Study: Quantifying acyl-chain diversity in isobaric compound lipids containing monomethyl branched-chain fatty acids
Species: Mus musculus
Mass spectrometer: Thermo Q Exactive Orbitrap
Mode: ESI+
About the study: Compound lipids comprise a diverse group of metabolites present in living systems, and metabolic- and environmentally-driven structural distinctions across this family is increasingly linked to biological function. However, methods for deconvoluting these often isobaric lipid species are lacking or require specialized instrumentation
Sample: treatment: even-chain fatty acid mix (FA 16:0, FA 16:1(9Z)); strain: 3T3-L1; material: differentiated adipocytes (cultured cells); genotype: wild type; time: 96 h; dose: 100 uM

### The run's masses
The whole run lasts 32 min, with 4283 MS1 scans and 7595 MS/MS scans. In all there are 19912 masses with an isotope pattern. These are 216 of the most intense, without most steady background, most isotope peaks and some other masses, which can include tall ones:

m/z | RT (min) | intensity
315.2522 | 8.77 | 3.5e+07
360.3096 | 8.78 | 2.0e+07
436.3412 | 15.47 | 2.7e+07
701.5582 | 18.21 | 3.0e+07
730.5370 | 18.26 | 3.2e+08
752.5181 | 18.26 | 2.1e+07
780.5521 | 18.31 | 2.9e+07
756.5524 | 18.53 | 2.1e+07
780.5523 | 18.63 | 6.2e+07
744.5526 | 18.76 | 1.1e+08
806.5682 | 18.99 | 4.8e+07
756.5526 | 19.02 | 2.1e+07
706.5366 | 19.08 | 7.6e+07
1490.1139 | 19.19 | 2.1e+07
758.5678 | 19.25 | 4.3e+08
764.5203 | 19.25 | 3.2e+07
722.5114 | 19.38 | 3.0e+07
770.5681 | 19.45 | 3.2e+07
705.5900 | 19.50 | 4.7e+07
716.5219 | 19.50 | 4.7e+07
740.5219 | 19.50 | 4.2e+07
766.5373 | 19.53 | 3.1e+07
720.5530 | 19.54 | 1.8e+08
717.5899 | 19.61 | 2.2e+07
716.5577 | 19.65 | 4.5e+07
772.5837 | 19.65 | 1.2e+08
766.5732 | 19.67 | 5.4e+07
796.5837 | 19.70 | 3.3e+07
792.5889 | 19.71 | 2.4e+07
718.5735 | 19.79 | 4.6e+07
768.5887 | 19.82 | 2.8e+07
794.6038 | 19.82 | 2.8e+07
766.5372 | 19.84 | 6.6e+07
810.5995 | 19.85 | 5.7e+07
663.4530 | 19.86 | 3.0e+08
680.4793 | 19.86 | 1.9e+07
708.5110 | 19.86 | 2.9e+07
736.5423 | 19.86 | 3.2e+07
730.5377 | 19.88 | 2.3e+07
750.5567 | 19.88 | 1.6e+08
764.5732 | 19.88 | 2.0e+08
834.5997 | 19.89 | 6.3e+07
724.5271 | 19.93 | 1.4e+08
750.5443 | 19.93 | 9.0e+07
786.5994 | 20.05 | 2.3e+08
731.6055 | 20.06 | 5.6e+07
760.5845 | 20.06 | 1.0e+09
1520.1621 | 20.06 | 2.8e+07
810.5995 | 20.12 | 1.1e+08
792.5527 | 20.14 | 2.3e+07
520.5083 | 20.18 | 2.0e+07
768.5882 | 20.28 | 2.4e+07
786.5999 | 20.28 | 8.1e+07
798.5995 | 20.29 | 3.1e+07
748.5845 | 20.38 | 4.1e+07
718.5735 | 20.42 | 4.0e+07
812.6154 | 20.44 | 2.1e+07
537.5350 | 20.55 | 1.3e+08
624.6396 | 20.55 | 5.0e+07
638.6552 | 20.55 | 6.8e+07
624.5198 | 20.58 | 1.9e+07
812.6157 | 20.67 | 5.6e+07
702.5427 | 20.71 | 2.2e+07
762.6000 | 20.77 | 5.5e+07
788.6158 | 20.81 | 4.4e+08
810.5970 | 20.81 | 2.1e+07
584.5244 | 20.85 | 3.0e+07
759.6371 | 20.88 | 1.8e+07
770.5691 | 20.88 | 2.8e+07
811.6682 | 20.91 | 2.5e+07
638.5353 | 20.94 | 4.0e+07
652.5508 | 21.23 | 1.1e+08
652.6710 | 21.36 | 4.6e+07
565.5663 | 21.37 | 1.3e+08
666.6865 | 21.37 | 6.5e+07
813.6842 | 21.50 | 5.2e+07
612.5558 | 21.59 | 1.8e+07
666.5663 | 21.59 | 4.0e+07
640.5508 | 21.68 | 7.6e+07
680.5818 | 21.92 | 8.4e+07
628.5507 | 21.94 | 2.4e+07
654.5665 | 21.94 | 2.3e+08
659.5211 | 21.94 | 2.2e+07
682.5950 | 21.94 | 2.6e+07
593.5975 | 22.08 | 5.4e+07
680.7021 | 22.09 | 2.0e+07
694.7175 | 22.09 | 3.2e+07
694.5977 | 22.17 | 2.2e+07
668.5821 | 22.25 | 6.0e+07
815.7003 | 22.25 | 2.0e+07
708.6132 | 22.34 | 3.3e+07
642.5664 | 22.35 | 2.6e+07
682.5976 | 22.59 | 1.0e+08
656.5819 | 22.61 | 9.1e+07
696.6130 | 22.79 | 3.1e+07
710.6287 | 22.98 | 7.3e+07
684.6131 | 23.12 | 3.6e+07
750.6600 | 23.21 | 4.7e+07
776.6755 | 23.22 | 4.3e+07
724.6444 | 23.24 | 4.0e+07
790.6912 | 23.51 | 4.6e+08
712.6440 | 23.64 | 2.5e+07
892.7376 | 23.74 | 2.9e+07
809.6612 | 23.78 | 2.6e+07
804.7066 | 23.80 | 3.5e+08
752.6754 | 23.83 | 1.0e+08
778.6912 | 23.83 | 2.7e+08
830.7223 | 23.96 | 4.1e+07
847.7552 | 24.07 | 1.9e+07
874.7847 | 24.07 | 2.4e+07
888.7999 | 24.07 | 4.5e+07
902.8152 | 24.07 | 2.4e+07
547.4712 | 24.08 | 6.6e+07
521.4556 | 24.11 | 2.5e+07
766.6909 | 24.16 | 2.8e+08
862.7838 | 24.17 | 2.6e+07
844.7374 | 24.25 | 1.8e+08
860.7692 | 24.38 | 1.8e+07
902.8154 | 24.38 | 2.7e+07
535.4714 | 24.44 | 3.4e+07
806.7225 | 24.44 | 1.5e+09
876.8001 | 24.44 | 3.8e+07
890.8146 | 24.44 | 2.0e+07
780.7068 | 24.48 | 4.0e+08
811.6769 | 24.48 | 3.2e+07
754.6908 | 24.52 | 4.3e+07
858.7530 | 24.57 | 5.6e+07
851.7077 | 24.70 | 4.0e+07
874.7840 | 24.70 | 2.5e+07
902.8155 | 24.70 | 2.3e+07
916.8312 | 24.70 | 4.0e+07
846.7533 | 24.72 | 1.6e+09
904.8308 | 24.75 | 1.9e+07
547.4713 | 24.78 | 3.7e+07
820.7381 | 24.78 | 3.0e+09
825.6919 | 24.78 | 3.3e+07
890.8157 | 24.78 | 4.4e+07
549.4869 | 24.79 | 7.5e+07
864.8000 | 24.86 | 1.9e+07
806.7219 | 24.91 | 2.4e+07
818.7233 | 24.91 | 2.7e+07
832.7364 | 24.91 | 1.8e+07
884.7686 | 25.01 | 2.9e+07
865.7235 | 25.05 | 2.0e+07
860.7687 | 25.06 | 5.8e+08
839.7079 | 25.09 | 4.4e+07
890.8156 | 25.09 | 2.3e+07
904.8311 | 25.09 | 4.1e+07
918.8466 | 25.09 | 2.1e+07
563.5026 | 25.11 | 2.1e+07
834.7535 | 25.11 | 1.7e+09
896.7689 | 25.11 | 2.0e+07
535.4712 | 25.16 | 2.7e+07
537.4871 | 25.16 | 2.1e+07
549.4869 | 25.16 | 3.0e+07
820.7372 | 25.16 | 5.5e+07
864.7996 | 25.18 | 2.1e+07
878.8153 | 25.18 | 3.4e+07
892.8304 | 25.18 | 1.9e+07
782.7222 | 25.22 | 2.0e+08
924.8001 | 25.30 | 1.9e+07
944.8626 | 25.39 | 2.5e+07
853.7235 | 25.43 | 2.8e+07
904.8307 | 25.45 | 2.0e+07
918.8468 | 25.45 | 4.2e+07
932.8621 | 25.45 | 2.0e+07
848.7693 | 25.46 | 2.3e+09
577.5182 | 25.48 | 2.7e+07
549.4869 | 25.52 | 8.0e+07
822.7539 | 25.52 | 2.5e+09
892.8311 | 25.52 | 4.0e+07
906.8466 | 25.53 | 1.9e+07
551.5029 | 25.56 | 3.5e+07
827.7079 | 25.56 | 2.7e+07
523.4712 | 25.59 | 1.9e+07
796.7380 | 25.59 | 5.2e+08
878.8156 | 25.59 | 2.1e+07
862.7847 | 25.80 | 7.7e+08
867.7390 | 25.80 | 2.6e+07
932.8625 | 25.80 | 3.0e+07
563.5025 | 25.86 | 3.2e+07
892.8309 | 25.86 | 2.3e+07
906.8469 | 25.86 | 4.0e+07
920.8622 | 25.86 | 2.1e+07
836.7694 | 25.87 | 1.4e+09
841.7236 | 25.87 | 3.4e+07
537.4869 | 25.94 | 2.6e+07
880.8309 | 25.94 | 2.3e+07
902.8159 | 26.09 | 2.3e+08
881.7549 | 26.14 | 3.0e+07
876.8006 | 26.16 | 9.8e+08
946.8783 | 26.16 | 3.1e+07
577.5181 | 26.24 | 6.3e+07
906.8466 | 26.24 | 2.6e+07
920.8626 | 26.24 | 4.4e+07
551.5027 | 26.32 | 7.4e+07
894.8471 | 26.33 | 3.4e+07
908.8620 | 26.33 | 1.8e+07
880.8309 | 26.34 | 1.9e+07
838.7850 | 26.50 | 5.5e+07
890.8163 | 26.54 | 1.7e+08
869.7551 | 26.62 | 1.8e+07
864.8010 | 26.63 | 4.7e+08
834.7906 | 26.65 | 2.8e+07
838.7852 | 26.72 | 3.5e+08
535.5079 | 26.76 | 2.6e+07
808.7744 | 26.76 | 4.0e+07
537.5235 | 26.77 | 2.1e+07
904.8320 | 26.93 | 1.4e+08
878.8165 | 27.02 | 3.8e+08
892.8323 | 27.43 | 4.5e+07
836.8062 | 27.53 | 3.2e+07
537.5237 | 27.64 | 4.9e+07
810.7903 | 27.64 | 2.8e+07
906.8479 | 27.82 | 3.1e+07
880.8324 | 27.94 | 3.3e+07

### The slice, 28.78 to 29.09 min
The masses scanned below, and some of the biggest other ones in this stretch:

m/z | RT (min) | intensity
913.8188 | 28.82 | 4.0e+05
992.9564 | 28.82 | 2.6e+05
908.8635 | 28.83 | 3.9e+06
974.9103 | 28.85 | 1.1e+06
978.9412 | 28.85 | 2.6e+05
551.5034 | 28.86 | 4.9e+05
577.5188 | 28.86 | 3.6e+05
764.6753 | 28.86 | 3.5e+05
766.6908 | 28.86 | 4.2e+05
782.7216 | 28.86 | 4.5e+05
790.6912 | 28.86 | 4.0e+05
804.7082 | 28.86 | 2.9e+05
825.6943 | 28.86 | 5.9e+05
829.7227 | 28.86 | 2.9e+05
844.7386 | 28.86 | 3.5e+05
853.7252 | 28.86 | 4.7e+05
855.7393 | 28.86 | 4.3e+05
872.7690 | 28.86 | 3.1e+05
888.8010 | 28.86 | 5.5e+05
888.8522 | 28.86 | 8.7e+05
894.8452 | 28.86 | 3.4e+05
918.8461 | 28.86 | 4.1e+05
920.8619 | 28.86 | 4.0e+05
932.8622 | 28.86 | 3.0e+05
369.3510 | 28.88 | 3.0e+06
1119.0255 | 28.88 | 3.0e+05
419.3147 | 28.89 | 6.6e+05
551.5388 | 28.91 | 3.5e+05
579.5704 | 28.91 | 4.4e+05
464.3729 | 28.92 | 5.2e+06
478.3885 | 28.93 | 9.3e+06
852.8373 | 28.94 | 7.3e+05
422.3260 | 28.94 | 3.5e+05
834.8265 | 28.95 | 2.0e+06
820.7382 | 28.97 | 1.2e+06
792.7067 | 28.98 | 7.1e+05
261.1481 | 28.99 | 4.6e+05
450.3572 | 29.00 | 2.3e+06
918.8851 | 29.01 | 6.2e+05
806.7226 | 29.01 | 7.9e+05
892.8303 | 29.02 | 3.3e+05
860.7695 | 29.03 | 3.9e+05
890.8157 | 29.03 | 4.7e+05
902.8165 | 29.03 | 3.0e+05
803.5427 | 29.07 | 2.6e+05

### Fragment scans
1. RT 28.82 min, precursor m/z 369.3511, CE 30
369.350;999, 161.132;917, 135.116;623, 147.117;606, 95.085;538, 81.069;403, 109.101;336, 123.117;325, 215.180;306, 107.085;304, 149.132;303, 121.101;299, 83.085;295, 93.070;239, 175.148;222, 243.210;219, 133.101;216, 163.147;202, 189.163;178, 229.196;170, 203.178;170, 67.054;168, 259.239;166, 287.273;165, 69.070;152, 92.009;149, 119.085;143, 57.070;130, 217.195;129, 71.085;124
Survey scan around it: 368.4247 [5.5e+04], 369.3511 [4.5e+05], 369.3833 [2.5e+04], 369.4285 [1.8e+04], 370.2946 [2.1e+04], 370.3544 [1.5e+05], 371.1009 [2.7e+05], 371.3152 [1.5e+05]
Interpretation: Ion formula C27H45+; adduct and structure open. Likely class: Steroids and steroid derivatives.
Chance of each structure:
- Cholestan-3-One, CC(C)CCCC(C)C1CCC2C3CCC4CC(=O)CCC4(C)C3CCC12C as [M+H-H2O]+ 18%
- 5-beta-cholestan-3-beta,6-beta-diol, CC(C)CCCC(C)C1CCC2C3CC(O)C4CC(O)CCC4(C)C3CCC12C as [M+H-2H2O]+ 7%
- 5beta-cholestane-3alpha,7alpha-diol, CC(C)CCCC(C)C1CCC2C3C(O)CC4CC(O)CCC4(C)C3CCC12C as [M+H-2H2O]+ 6%
- 5alpha-Hydroxycholesterol, CC(C)CCCC(C)C1CCC2C3CCC4(O)CC(O)CCC4(C)C3CCC12C as [M+H-2H2O]+ 6%
- CC(C)CCCC(C)C1CCC2C3CCC4CC(O)CC(O)C4(C)C3CCC12C as [M+H-2H2O]+ 5%
- other 58%

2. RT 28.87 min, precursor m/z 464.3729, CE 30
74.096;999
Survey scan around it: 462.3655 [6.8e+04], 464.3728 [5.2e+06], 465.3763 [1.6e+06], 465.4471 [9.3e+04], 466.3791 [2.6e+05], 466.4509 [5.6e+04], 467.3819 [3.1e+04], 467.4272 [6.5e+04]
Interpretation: Ion formula probably C28H50NO4+.

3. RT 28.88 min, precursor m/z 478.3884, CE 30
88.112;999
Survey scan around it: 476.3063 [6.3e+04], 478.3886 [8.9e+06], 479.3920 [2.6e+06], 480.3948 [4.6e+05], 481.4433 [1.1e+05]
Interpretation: Ion formula probably C29H52NO4+.

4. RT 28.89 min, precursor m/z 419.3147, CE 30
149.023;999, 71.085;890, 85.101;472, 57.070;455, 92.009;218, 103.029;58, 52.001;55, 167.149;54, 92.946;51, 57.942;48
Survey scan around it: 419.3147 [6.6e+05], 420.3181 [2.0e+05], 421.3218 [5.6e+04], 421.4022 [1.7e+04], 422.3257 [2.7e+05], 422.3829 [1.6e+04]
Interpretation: Likely formula C26H42O4 ([M+H]+, ion C26H43O4+). Likely class: Benzene and substituted derivatives.

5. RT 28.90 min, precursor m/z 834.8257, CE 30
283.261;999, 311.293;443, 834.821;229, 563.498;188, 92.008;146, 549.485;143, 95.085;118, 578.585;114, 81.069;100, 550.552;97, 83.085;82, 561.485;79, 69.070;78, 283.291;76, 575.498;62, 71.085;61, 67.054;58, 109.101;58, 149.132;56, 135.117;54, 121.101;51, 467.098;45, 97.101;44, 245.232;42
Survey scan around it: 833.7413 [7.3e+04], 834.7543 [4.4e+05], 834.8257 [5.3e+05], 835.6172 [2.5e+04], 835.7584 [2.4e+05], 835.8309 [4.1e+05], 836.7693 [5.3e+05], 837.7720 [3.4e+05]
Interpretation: Ion formula probably C54H108NO4+. This scan alone may not settle the call.

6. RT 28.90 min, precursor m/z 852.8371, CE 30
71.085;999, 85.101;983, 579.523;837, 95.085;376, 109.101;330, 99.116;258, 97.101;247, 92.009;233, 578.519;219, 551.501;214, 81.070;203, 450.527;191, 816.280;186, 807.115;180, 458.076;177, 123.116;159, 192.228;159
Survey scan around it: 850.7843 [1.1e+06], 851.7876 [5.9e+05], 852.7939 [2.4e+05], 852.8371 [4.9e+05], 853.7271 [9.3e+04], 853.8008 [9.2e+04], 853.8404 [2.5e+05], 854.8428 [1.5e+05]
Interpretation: Likely formula C54H106O5 ([M+NH4]+, ion C54H110NO5+).

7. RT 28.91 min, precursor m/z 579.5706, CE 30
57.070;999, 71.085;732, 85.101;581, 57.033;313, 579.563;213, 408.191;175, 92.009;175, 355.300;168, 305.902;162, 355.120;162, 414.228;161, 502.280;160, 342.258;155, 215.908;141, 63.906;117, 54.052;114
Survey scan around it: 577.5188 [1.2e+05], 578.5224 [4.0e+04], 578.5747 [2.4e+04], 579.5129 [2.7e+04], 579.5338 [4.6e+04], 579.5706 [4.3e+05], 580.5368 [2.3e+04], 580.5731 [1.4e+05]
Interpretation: Tentative formulas, best first: C38H75O3+, score 0.70. Top candidate: [M+H]+ of C38H74O3. Assuming C38H75O3+: fragments: 85.101 C6H13+, 71.085 C5H11+, 57.070 C4H9+, 57.033 C3H5O+.

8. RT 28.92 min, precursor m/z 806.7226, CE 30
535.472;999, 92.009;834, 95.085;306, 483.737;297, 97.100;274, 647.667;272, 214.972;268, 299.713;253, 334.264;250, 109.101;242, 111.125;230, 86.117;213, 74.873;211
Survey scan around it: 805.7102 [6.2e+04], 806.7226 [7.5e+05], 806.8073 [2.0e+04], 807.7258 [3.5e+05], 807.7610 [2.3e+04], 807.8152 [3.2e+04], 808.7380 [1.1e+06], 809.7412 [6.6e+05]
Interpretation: Ion formula probably C50H96NO6+.

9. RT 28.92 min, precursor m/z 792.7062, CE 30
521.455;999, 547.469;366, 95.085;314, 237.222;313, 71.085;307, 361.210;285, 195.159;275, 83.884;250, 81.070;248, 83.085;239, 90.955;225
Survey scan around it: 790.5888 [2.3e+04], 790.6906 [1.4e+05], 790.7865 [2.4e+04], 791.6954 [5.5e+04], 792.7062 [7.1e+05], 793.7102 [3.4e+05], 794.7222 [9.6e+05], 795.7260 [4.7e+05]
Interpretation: Fragment formulas: 547.469 C35H63O4+, 521.455 C33H61O4+, 95.085 C7H11+. triacylglycerol; TG 46:2; C49H90O6; [M+NH4]+. Only the total of carbons and double bonds is known.

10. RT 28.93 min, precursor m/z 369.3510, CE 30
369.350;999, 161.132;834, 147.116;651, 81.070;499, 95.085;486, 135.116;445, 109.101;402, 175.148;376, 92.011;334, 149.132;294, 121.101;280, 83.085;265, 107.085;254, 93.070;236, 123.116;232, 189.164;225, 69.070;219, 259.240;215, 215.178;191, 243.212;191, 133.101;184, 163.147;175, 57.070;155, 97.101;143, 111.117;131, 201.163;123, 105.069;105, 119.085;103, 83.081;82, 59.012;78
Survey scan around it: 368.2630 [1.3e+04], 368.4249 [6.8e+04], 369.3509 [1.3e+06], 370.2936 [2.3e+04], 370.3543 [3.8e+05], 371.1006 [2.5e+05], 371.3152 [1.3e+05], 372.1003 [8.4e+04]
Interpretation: Assigned ions: 161.132 C12H17+, 147.116 C11H15+, 135.116 C10H15+, 109.101 C8H13+, 95.085 C7H11+, 81.070 C6H9+. Ion formula C27H45+; adduct and structure open. Likely class: Steroids and steroid derivatives.

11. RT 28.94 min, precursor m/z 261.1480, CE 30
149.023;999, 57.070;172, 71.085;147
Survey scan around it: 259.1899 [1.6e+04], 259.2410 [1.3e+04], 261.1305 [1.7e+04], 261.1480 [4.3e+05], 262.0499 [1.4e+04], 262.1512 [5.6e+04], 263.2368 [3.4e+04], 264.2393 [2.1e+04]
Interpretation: Ion formula C16H21O3+; adduct and structure open. Likely class: Benzene and substituted derivatives.

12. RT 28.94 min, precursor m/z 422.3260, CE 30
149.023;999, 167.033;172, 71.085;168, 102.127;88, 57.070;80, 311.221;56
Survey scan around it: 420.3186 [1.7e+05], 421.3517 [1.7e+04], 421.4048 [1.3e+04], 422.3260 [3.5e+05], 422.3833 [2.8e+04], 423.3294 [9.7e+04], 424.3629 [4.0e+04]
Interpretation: Fragments: 167.033 C8H7O4+, 149.023 C8H5O3+, 71.085 C5H11+. Likely formula C25H40O4 ([M+NH4]+, ion C25H44NO4+). Likely class: Benzene and substituted derivatives.

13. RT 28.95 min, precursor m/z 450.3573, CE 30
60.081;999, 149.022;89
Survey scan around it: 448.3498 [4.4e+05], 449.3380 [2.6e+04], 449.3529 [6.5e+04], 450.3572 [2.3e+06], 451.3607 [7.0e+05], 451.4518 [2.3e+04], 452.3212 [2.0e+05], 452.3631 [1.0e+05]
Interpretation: Peaks explained: 149.022 C8H5O3+, 60.081 C3H10N+. Ion formula C27H48NO4+; adduct and structure open.

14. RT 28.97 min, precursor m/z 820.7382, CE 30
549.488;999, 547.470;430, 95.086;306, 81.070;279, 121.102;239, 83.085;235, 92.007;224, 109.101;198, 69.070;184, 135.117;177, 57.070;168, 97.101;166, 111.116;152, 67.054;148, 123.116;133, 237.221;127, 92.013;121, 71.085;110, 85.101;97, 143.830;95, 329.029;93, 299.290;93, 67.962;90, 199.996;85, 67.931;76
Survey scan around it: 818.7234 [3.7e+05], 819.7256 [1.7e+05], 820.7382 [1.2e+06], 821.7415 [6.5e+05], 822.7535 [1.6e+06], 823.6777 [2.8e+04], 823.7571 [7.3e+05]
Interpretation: triacylglycerol; TG 48:2; C51H94O6; [M+NH4]+. Sum composition; the individual chains are not resolved.

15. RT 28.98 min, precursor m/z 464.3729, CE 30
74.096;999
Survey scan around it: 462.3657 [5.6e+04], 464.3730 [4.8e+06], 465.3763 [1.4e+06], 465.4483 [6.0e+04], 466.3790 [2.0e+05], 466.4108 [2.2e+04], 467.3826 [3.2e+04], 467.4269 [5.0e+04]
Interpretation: Ion formula probably C28H50NO4+.

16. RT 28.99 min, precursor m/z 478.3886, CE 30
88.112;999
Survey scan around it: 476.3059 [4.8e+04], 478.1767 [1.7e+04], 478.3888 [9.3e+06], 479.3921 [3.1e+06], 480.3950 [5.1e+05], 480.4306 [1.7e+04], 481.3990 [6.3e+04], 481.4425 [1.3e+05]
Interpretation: Ion formula probably C29H52NO4+.

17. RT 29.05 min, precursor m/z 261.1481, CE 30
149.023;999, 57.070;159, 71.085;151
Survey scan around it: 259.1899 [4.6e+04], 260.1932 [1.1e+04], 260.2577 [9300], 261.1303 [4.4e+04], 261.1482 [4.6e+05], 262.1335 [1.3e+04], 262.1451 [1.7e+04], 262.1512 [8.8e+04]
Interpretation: Ion formula C16H21O3+; adduct and structure open.

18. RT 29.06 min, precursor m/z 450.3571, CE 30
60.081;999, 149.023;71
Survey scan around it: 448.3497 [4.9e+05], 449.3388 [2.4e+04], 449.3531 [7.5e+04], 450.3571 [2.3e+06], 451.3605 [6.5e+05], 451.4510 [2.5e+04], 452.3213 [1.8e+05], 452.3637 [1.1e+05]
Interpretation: Ion formula probably C27H48NO4+.

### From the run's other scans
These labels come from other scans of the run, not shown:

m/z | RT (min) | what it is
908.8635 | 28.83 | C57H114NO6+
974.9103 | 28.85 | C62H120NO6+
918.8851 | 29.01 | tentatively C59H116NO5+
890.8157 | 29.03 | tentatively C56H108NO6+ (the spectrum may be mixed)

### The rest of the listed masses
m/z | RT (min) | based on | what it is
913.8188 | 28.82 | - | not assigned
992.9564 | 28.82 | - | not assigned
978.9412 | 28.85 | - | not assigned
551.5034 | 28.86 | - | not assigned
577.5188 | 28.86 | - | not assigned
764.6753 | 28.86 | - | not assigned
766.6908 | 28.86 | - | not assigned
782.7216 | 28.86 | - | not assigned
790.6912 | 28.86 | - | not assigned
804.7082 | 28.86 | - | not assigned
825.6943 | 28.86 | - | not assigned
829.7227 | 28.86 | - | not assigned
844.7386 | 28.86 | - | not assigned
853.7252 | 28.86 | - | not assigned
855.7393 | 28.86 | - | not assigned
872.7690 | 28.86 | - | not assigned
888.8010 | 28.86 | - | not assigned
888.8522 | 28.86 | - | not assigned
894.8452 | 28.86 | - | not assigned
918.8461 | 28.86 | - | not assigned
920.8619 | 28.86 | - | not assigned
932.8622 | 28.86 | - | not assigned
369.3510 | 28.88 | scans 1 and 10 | C27H45+
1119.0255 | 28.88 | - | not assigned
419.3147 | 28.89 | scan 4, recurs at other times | probably C26H42O4 [M+H]+ (perhaps background, or a peak's tail)
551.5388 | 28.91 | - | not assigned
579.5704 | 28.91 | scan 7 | not assigned
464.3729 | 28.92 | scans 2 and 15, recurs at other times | tentatively C28H50NO4+ (perhaps background, or a peak's tail)
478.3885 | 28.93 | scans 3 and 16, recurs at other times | tentatively C29H52NO4+ (perhaps background, or a peak's tail)
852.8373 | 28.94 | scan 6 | probably C54H106O5 [M+NH4]+
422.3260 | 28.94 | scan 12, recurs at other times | probably C25H40O4 [M+NH4]+ (perhaps background, or a peak's tail)
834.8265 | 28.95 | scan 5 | tentatively C54H108NO4+
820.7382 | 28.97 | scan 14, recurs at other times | TG 48:2, C51H94O6 [M+NH4]+ (perhaps background, or a peak's tail)
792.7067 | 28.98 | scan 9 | TG 46:2, C49H90O6 [M+NH4]+
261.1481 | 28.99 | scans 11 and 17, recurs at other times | C16H21O3+ (perhaps background, or a peak's tail)
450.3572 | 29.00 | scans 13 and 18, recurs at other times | C27H48NO4+ (perhaps background, or a peak's tail)
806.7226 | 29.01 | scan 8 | tentatively C50H96NO6+
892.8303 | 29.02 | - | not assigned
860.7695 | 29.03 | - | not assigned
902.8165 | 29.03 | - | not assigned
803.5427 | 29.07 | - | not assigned